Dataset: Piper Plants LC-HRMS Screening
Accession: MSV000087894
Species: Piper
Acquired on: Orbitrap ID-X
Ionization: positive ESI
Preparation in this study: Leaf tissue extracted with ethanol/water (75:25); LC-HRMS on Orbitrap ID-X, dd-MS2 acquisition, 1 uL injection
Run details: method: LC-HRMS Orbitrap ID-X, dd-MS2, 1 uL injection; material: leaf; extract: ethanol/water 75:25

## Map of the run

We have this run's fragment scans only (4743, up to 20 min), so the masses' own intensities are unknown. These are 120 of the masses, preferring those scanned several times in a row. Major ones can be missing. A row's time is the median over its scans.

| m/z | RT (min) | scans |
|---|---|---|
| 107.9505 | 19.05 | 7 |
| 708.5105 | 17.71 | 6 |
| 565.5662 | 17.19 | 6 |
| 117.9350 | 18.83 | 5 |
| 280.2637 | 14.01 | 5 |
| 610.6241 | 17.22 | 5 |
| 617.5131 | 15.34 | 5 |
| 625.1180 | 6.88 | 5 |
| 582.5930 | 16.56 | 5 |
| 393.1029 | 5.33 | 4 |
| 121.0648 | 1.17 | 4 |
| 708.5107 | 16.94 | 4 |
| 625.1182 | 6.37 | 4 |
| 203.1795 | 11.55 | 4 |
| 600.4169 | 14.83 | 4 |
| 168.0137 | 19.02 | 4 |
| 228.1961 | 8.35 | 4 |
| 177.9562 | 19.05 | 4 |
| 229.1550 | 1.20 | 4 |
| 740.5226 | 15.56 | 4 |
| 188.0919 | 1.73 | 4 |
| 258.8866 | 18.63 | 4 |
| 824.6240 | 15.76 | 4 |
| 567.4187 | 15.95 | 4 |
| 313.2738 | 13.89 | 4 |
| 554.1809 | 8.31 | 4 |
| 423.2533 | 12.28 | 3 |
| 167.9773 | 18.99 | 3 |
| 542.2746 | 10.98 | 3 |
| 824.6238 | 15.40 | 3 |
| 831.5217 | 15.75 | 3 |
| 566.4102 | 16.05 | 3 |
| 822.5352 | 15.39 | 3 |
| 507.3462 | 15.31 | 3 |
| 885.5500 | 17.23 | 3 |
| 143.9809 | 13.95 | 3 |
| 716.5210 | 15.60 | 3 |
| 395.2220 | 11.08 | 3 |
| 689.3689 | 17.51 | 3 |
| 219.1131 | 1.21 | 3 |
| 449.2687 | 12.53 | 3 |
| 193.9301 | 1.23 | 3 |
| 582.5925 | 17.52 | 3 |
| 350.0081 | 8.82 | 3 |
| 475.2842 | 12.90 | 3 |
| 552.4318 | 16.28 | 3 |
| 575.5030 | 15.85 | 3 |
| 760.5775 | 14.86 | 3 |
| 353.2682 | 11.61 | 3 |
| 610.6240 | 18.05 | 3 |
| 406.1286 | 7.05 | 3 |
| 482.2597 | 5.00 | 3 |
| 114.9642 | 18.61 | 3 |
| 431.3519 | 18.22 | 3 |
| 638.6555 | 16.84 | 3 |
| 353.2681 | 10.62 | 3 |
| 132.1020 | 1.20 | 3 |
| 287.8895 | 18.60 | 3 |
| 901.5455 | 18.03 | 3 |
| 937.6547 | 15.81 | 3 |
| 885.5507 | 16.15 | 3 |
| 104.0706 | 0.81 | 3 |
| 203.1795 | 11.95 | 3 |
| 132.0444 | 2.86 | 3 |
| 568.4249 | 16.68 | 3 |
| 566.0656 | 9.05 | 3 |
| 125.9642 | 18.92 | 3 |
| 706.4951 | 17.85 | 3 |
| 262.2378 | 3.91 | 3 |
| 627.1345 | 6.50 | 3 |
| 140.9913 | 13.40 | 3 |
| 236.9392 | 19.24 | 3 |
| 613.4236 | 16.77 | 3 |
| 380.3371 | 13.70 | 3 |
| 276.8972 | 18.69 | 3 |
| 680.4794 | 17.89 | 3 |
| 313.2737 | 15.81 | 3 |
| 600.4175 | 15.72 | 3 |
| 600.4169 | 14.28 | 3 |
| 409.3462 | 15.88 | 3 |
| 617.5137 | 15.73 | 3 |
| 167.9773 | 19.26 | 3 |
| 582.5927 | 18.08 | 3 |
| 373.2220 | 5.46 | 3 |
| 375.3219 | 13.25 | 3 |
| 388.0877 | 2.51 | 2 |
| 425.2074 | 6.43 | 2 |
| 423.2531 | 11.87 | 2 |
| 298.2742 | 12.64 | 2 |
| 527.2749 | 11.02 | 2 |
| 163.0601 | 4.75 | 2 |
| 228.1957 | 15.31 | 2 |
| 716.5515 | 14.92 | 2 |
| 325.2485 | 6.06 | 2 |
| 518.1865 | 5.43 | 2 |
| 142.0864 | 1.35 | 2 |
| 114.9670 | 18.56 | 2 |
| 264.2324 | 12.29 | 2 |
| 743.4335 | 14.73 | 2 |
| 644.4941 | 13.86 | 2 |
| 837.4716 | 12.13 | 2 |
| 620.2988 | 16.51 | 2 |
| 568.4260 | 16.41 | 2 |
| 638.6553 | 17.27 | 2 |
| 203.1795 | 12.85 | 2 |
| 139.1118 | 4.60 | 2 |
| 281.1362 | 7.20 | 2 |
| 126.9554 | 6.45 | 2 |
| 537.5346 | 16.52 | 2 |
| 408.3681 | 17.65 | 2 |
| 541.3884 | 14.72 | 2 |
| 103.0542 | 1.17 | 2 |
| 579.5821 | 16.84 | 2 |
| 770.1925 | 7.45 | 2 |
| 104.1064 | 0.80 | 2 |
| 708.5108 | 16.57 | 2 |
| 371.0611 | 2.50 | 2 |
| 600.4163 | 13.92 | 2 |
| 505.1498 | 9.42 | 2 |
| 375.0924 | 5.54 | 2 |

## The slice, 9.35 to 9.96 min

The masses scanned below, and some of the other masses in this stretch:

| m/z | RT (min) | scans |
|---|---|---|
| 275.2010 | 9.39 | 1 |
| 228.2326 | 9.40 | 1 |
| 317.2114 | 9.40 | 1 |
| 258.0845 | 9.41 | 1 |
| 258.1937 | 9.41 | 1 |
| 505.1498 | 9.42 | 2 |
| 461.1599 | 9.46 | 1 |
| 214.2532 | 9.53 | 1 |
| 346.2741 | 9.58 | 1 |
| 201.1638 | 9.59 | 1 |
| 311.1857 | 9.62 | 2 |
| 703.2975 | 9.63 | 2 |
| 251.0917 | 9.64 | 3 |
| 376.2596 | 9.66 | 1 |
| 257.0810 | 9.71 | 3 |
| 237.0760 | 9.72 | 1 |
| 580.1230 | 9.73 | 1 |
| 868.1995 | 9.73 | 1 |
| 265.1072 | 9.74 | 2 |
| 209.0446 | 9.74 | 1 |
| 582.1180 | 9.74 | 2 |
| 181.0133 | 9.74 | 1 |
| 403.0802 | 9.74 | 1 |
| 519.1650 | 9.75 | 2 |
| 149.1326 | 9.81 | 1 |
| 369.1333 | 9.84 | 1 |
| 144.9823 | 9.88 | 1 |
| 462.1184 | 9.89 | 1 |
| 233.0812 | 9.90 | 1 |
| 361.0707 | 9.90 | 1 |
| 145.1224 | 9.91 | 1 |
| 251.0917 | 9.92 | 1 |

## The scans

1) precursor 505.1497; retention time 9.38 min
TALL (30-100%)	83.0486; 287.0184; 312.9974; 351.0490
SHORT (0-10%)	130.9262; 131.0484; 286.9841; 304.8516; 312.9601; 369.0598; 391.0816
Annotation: Ranked ion formulas (unconfirmed): C28H25O9+ 0.85. If C28H25O9+: fragments: 391.0816 C22H15O7+, 351.0490 C19H11O7+, 131.0484 C9H7O+, 83.0486 C5H7O+.

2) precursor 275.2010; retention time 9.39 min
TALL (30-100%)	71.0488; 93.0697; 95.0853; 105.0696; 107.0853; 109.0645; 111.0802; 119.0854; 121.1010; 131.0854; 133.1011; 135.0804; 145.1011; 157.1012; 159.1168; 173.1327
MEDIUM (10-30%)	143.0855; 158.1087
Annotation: Ion formula C18H27O2+; adduct and structure open. Class: Prenol lipids.
Peak assignments:
- 71.0488: C4H7O+
- 93.0697: C7H9+
- 95.0853: C7H11+
- 105.0696: C8H9+
- 107.0853: C8H11+
- 109.0645: C7H9O+
- 111.0802: C7H11O+
- 119.0854: C9H11+
- 121.1010: C9H13+
- 131.0854: C10H11+
- 133.1011: C10H13+
- 135.0804: C9H11O+
- 143.0855: C11H11+
- 145.1011: C11H13+
- 157.1012: C12H13+
- 158.1087: C12H14+•
- 159.1168: C12H15+
- 173.1327: C13H17+

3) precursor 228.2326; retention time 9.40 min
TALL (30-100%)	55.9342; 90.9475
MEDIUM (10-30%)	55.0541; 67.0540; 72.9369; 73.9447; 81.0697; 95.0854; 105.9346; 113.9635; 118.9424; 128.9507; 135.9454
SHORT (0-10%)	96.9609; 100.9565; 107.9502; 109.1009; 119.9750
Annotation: By mass alone: 55.0541 C4H7+.

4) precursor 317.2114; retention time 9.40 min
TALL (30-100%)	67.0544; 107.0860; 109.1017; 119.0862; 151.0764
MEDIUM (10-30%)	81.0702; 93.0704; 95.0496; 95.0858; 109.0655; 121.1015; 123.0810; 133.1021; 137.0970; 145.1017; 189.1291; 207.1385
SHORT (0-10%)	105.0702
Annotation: C20H29O3+; most likely C20H28O3 as [M+H]+. No structure assigned.
Candidates for C20H28O3 [M+H]+, with the chance of each:
- hydroxyretinoate, CC(C=CC1=C(C)C(O)CCC1(C)C)=CC=CC(C)=CC(=O)O (0.18)
- CC(C=CC1=C(C)C(=O)C(O)CC1(C)C)=CC=CC(C)=CCO (0.07)
- CC(C=CC=C(C)C=CC(=O)C1(C)CC(O)CC1(C)C)=CC=O (0.05)
- CC(C=CC=C(C)C=CC12OC1(C)CC(O)CC2(C)C)=CC=O (in silico) (0.03)
- other (0.67)
Peak assignments:
- 67.0544: C5H7+
- 81.0702: C6H9+
- 93.0704: C7H9+
- 95.0496: C6H7O+
- 95.0858: C7H11+
- 105.0702: C8H9+
- 107.0860: C8H11+
- 109.0655: C7H9O+
- 109.1017: C8H13+
- 119.0862: C9H11+
- 121.1015: C9H13+
- 123.0810: C8H11O+
- 145.1017: C11H13+
- 207.1385: C13H19O2+

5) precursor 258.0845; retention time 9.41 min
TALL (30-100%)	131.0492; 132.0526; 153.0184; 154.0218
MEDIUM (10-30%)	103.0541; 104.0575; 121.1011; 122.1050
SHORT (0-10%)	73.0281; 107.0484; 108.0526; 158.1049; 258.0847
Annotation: By mass alone: 103.0541 C8H7+, 73.0281 C3H5O2+.

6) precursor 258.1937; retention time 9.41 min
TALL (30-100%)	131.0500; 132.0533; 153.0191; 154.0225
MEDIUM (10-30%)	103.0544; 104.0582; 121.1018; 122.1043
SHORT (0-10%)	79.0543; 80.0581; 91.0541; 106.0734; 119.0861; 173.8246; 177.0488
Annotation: Tentative composition C18H25O+. The selected precursor is its M+1 isotope peak.

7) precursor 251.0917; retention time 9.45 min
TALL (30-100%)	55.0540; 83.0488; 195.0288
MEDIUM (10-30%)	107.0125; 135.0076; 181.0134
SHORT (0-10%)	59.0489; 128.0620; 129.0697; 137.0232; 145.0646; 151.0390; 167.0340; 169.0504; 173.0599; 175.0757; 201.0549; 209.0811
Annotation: C13H15O5+; most likely C13H14O5 as [M+H]+. No structure assigned.
Candidates for C13H14O5 [M+H]+, with the chance of each:
- Cyclolanceaefolic acid methyl ester, COC(=O)c1cc(O)c2c(c1)C(=O)CC(C)(C)O2 (0.14)
- lanceaefolic acid methyl ester, COC(=O)c1cc(O)c(O)c(C(=O)C=C(C)C)c1 (0.09)
- COC(=O)c1cc(O)cc2c1C(=O)CC(C)(C)O2 (0.08)
- other (0.69)
Peak assignments:
- 55.0540: C4H7+
- 59.0489: C3H7O+
- 83.0488: C5H7O+
- 129.0697: C10H9+
- 137.0232: C7H5O3+
- 145.0646: C10H9O+
- 151.0390: C8H7O3+
- 167.0340: C8H7O4+ loss of C5H8O
- 175.0757: C11H11O2+ loss of C2H4O3
- 181.0134: C8H5O5+ loss of C5H10
- 195.0288: C9H7O5+ loss of C4H8
- 201.0549: C12H9O3+

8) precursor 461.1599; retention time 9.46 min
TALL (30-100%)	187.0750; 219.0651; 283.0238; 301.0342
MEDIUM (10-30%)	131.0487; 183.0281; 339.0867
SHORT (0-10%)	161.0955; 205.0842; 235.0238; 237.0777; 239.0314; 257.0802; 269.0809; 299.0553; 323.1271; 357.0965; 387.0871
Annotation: Tentative composition C27H25O7+. Another ion of the same compound would help confirm this.
Peak assignments:
- 131.0487: C9H7O+
- 161.0955: C11H13O+
- 183.0281: C8H7O5+
- 187.0750: C12H11O2+
- 219.0651: C12H11O4+
- 235.0238: C11H7O6+
- 257.0802: C15H13O4+
- 269.0809: C16H13O4+
- 299.0553: C16H11O6+
- 301.0342: C15H9O7+
- 323.1271: C20H19O4+
- 339.0867: C19H15O6+
- 357.0965: C19H17O7+
- 387.0871: C23H15O6+ loss of C4H10O

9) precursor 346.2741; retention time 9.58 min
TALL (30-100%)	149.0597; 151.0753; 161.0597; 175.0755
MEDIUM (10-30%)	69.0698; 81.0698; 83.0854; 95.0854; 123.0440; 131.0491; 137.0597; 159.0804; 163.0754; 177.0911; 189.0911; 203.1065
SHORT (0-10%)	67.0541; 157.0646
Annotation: Ion formula C22H36NO2+; adduct and structure open.
Peak assignments:
- 67.0541: C5H7+
- 69.0698: C5H9+
- 81.0698: C6H9+
- 83.0854: C6H11+
- 95.0854: C7H11+
- 123.0440: C7H7O2+
- 131.0491: C9H7O+
- 137.0597: C8H9O2+
- 149.0597: C9H9O2+
- 151.0753: C9H11O2+
- 157.0646: C11H9O+
- 159.0804: C11H11O+
- 161.0597: C10H9O2+
- 163.0754: C10H11O2+
- 175.0755: C11H11O2+
- 177.0911: C11H13O2+
- 189.0911: C12H13O2+
- 203.1065: C13H15O2+

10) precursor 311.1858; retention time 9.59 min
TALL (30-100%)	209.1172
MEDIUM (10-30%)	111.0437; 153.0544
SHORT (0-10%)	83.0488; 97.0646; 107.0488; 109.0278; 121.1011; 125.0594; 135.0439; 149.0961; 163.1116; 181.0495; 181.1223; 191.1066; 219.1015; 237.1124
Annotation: Ion formula C17H27O5+; adduct and structure open.
Peak assignments:
- 111.0437: C6H7O2+
- 125.0594: C7H9O2+
- 153.0544: C8H9O3+
- 181.1223: C11H17O2+
- 191.1066: C12H15O2+
- 209.1172: C12H17O3+
- 237.1124: C13H17O4+ loss of C4H10O

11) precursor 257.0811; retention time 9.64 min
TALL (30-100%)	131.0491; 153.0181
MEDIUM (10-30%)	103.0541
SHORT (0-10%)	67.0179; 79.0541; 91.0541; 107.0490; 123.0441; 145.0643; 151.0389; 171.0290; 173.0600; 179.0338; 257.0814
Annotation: C15H12O4, seen as [M+H]+. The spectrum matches Pinocembrin, O=C1CC(c2ccccc2)Oc2cc(O)cc(O)c21 (MSI level 2). Compound class: Phenylpropanoids and polyketides / Flavonoids.
Peak assignments:
- 67.0179: C4H3O+
- 79.0541: C6H7+ from *c1ccccc1
- 91.0541: C7H7+ benzyl/tropylium
- 103.0541: C8H7+
- 107.0490: C7H7O+
- 123.0441: C7H7O2+
- 131.0491: C9H7O+
- 145.0643: C10H9O+
- 151.0389: C8H7O3+
- 153.0181: C7H5O4+
- 173.0600: C11H9O2+ loss of C4H4O2
- 179.0338: C9H7O4+ from *C1CC(=O)c2c(O)cc(O)cc2O1
- 257.0814: C15H13O4+ (precursor)

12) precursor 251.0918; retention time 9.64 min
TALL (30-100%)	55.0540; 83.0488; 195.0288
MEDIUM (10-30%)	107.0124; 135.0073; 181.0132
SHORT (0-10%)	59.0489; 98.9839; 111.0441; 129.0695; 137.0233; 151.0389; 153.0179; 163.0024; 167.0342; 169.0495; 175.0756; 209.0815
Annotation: C13H15O5+; most likely C13H14O5 as [M+H]+. No structure assigned.
Candidates for C13H14O5 [M+H]+, with the chance of each:
- Cyclolanceaefolic acid methyl ester, COC(=O)c1cc(O)c2c(c1)C(=O)CC(C)(C)O2 (0.14)
- lanceaefolic acid methyl ester, COC(=O)c1cc(O)c(O)c(C(=O)C=C(C)C)c1 (0.09)
- COC(=O)c1cc(O)cc2c1C(=O)CC(C)(C)O2 (0.08)
- other (0.69)
Peak assignments:
- 55.0540: C4H7+
- 59.0489: C3H7O+
- 83.0488: C5H7O+
- 111.0441: C6H7O2+
- 129.0695: C10H9+
- 137.0233: C7H5O3+
- 151.0389: C8H7O3+
- 153.0179: C7H5O4+ loss of C6H10O
- 167.0342: C8H7O4+ loss of C5H8O
- 169.0495: C8H9O4+ loss of C5H6O
- 175.0756: C11H11O2+ loss of C2H4O3
- 181.0132: C8H5O5+ loss of C5H10
- 195.0288: C9H7O5+ loss of C4H8
- 209.0815: C11H13O4+ loss of C2H2O

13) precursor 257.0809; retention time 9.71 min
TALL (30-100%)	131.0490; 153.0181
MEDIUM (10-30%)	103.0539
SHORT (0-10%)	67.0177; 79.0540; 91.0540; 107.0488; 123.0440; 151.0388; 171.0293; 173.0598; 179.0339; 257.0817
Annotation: Pinocembrin, C15H12O4, [M+H]+, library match (level 2). SMILES O=C1CC(c2ccccc2)Oc2cc(O)cc(O)c21 Regioisomers cannot be ruled out by MS2. Compound class: Flavonoids.
Peak assignments:
- 67.0177: C4H3O+
- 79.0540: C6H7+ from *c1ccccc1
- 91.0540: C7H7+ benzyl/tropylium
- 103.0539: C8H7+
- 107.0488: C7H7O+
- 123.0440: C7H7O2+
- 131.0490: C9H7O+
- 151.0388: C8H7O3+
- 153.0181: C7H5O4+
- 173.0598: C11H9O2+ loss of C4H4O2
- 179.0339: C9H7O4+ from *C1CC(=O)c2c(O)cc(O)cc2O1
- 257.0817: C15H13O4+ (precursor)

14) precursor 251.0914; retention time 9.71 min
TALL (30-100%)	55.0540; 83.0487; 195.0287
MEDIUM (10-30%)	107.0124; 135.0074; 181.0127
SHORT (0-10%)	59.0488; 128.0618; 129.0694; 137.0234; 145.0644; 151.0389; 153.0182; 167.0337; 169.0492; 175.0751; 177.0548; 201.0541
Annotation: Ion formula C13H15O5+; adduct and structure open.
Peak assignments:
- 55.0540: C4H7+
- 59.0488: C3H7O+
- 83.0487: C5H7O+
- 129.0694: C10H9+
- 137.0234: C7H5O3+
- 151.0389: C8H7O3+
- 153.0182: C7H5O4+ loss of C6H10O
- 167.0337: C8H7O4+ loss of C5H8O
- 169.0492: C8H9O4+ loss of C5H6O
- 175.0751: C11H11O2+ loss of C2H4O3
- 177.0548: C10H9O3+ loss of C3H6O2
- 181.0127: C8H5O5+ loss of C5H10
- 195.0287: C9H7O5+ loss of C4H8
- 201.0541: C12H9O3+

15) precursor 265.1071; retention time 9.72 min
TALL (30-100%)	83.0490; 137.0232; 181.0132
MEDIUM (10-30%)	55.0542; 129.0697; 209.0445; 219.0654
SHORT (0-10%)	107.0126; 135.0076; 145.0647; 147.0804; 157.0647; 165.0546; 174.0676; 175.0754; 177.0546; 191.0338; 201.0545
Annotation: Ion formula C14H17O5+; adduct and structure open.
Peak assignments:
- 55.0542: C4H7+
- 83.0490: C5H7O+
- 129.0697: C10H9+
- 137.0232: C7H5O3+
- 147.0804: C10H11O+
- 157.0647: C11H9O+
- 175.0754: C11H11O2+ loss of C3H6O3
- 181.0132: C8H5O5+ loss of C6H12
- 201.0545: C12H9O3+
- 209.0445: C10H9O5+ loss of C4H8
- 219.0654: C12H11O4+ loss of C2H6O

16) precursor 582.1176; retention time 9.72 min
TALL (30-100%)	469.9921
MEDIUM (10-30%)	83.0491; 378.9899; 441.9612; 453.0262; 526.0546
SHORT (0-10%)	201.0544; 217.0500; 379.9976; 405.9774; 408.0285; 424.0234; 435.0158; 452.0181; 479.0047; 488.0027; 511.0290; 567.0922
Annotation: Precursor loses C4H8 to 526.0546. By mass alone: 83.0491 C5H7O+.

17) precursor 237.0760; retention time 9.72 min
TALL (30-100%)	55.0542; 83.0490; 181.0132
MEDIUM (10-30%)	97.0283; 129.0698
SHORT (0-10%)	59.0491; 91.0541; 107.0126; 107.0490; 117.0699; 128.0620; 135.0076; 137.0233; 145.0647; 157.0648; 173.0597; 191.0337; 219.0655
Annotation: C12H13O5+; most likely C12H12O5 as [M+H]+. No structure assigned.
Candidates for C12H12O5 [M+H]+, with the chance of each:
- cyclolanceaefolic acid, CC1(C)CC(=O)c2cc(C(=O)O)cc(O)c2O1 (0.06)
- lanceaefolic acid, CC(C)=CC(=O)c1cc(C(=O)O)cc(O)c1O (0.05)
- other (0.89)
Peak assignments:
- 55.0542: C4H7+
- 59.0491: C3H7O+
- 83.0490: C5H7O+
- 91.0541: C7H7+
- 97.0283: C5H5O2+
- 107.0490: C7H7O+
- 117.0699: C9H9+
- 129.0698: C10H9+
- 137.0233: C7H5O3+
- 145.0647: C10H9O+ loss of C2H4O4
- 157.0648: C11H9O+ loss of CH4O4
- 173.0597: C11H9O2+ loss of CH2O2 + H2O
- 181.0132: C8H5O5+ loss of C4H8
- 191.0337: C10H7O4+ loss of C2H6O
- 219.0655: C12H11O4+ loss of H2O

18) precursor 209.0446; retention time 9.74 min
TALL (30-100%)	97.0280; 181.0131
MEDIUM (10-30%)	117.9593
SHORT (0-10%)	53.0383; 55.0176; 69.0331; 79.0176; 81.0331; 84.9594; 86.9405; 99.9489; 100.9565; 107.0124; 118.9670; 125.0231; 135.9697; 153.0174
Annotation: Ion formula C10H9O5+; adduct and structure open.
Peak assignments:
- 69.0331: C4H5O+
- 97.0280: C5H5O2+
- 125.0231: C6H5O3+ loss of C4H4O2
- 181.0131: C8H5O5+ loss of C2H4

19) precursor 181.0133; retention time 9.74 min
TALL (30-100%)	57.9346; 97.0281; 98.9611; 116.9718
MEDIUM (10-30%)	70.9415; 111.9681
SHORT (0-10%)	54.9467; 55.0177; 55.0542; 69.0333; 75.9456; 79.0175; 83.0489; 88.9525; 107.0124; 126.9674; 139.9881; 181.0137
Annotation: Ion formula C8H5O5+; adduct and structure open. Possibly formed in the source. Some main peaks are unassigned, so the spectrum may be mixed.

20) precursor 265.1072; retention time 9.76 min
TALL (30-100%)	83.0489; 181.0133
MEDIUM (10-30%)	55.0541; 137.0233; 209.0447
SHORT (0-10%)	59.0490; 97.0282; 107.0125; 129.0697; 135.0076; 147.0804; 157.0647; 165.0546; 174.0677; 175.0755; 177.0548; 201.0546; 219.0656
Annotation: Ion formula C14H17O5+; adduct and structure open.
Peak assignments:
- 55.0541: C4H7+
- 83.0489: C5H7O+
- 129.0697: C10H9+
- 137.0233: C7H5O3+
- 157.0647: C11H9O+
- 175.0755: C11H11O2+ loss of C3H6O3
- 181.0133: C8H5O5+ loss of C6H12
- 209.0447: C10H9O5+ loss of C4H8
- 219.0656: C12H11O4+ loss of C2H6O

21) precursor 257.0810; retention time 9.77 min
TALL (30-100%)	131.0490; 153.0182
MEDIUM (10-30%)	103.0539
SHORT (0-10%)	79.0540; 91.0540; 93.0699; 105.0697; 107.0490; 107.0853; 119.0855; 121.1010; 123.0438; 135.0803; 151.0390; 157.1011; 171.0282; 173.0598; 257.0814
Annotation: [M+H]+ of Pinocembrin (C15H12O4); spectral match. O1c2cc(O)cc(O)c2C(=O)CC1c1ccccc1 Isomers are not excluded. Belongs to Flavonoids.
Peak assignments:
- 79.0540: C6H7+ from *c1ccccc1
- 91.0540: C7H7+ benzyl/tropylium
- 103.0539: C8H7+
- 107.0490: C7H7O+
- 123.0438: C7H7O2+
- 131.0490: C9H7O+
- 151.0390: C8H7O3+
- 153.0182: C7H5O4+
- 173.0598: C11H9O2+ loss of C4H4O2
- 257.0814: C15H13O4+ (precursor)

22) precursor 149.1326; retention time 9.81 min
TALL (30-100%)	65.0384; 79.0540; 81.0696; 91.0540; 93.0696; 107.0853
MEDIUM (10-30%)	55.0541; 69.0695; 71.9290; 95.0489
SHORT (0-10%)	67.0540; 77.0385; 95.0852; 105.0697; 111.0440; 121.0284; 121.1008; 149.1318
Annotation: Ion formula C11H17+; adduct and structure open. Possibly formed in the source.
Peak assignments:
- 55.0541: C4H7+ loss of C7H10
- 65.0384: C5H5+ loss of C6H12
- 67.0540: C5H7+ loss of C6H10
- 69.0695: C5H9+ loss of C6H8
- 77.0385: C6H5+ loss of C5H12
- 79.0540: C6H7+ loss of C5H10
- 81.0696: C6H9+ loss of C5H8
- 91.0540: C7H7+ loss of C4H10
- 93.0696: C7H9+ loss of C4H8
- 95.0852: C7H11+ loss of C4H6
- 105.0697: C8H9+ loss of C3H8
- 107.0853: C8H11+ loss of C3H6
- 121.1008: C9H13+ loss of C2H4
- 149.1318: C11H17+ (precursor)

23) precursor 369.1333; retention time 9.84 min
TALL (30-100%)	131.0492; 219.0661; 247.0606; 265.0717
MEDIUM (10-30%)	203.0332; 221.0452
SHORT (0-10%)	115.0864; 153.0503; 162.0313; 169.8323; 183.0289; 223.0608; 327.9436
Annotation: C21H21O6+; most likely C21H20O6 as [M+H]+. No structure assigned.
Peak assignments:
- 131.0492: C9H7O+
- 183.0289: C8H7O5+
- 203.0332: C11H7O4+
- 247.0606: C13H11O5+

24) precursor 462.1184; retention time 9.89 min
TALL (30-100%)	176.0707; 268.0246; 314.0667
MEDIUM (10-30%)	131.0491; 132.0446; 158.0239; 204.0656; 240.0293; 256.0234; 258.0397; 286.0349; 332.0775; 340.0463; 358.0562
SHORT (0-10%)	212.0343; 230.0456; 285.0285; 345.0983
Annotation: Ranked ion formulas (unconfirmed): C20H25NNaO8S+ 0.13.

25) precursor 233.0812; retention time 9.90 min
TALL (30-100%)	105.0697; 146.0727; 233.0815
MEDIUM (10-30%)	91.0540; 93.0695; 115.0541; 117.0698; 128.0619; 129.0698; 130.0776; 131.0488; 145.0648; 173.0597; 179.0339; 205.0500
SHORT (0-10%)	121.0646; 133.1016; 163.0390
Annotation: Ion formula C13H13O4+; adduct and structure open.
Peak assignments:
- 91.0540: C7H7+
- 93.0695: C7H9+
- 105.0697: C8H9+
- 115.0541: C9H7+
- 117.0698: C9H9+
- 121.0646: C8H9O+
- 128.0619: C10H8+•
- 129.0698: C10H9+
- 130.0776: C10H10+•
- 131.0488: C9H7O+
- 133.1016: C10H13+ loss of C3O4
- 145.0648: C10H9O+ loss of C3H4O3
- 146.0727: C10H10O+•
- 163.0390: C9H7O3+ loss of C4H6O
- 173.0597: C11H9O2+ loss of C2H4O2
- 179.0339: C9H7O4+ loss of C4H6
- 205.0500: C11H9O4+ loss of C2H4
- 233.0815: C13H13O4+ (precursor)

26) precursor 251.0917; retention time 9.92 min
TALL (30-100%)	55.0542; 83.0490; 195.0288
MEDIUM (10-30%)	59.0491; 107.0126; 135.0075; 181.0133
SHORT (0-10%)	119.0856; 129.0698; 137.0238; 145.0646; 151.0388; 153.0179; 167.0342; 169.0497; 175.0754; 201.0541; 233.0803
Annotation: C13H15O5+; most likely C13H14O5 as [M+H]+. No structure assigned.
Candidates for C13H14O5 [M+H]+, with the chance of each:
- Cyclolanceaefolic acid methyl ester, COC(=O)c1cc(O)c2c(c1)C(=O)CC(C)(C)O2 (0.14)
- lanceaefolic acid methyl ester, COC(=O)c1cc(O)c(O)c(C(=O)C=C(C)C)c1 (0.09)
- COC(=O)c1cc(O)cc2c1C(=O)CC(C)(C)O2 (0.08)
- other (0.69)
Peak assignments:
- 55.0542: C4H7+
- 59.0491: C3H7O+
- 83.0490: C5H7O+
- 129.0698: C10H9+
- 137.0238: C7H5O3+
- 145.0646: C10H9O+
- 151.0388: C8H7O3+
- 153.0179: C7H5O4+ loss of C6H10O
- 167.0342: C8H7O4+ loss of C5H8O
- 169.0497: C8H9O4+ loss of C5H6O
- 175.0754: C11H11O2+ loss of C2H4O3
- 181.0133: C8H5O5+ loss of C5H10
- 195.0288: C9H7O5+ loss of C4H8
- 201.0541: C12H9O3+
- 233.0803: C13H13O4+ loss of H2O

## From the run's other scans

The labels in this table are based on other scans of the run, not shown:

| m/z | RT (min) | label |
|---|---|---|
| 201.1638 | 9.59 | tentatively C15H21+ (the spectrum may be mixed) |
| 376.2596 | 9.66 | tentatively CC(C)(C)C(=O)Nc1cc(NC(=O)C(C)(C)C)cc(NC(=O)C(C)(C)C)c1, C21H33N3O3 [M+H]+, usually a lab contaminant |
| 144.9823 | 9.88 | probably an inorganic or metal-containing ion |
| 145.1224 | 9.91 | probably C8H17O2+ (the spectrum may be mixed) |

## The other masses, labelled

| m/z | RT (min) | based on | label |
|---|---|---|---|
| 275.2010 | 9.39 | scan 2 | C18H27O2+ |
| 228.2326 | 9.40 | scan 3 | not assigned |
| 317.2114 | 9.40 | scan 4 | probably C20H28O3 [M+H]+ |
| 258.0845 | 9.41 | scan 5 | not assigned |
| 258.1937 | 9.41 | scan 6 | perhaps an isotope peak of C18H25O+ |
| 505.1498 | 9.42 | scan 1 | not assigned |
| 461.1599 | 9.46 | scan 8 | tentatively C27H25O7+ |
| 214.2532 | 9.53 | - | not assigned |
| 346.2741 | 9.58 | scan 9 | C22H36NO2+ |
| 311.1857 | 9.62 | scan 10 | C17H27O5+ |
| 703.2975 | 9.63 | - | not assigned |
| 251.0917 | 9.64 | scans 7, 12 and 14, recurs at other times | probably C13H14O5 [M+H]+ (perhaps background, or a peak's tail) |
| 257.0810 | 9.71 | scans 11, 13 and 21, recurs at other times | putatively Pinocembrin, C15H12O4 [M+H]+ (perhaps background, or a peak's tail) |
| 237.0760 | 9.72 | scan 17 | probably C12H12O5 [M+H]+ |
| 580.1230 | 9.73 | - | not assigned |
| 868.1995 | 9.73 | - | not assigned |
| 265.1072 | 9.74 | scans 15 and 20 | C14H17O5+ |
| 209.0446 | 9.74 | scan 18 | C10H9O5+ |
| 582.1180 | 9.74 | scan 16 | not assigned |
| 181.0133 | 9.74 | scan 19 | probably C8H5O5+ (the spectrum may be mixed) |
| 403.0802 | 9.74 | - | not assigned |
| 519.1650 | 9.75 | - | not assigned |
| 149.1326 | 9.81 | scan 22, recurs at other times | C11H17+ (perhaps background, or a peak's tail) |
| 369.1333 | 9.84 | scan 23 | probably C21H20O6 [M+H]+ |
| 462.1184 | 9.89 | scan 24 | not assigned |
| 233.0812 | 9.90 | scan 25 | C13H13O4+ |
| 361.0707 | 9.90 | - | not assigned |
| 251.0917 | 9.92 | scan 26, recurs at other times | probably C13H14O5 [M+H]+ (perhaps background, or a peak's tail) |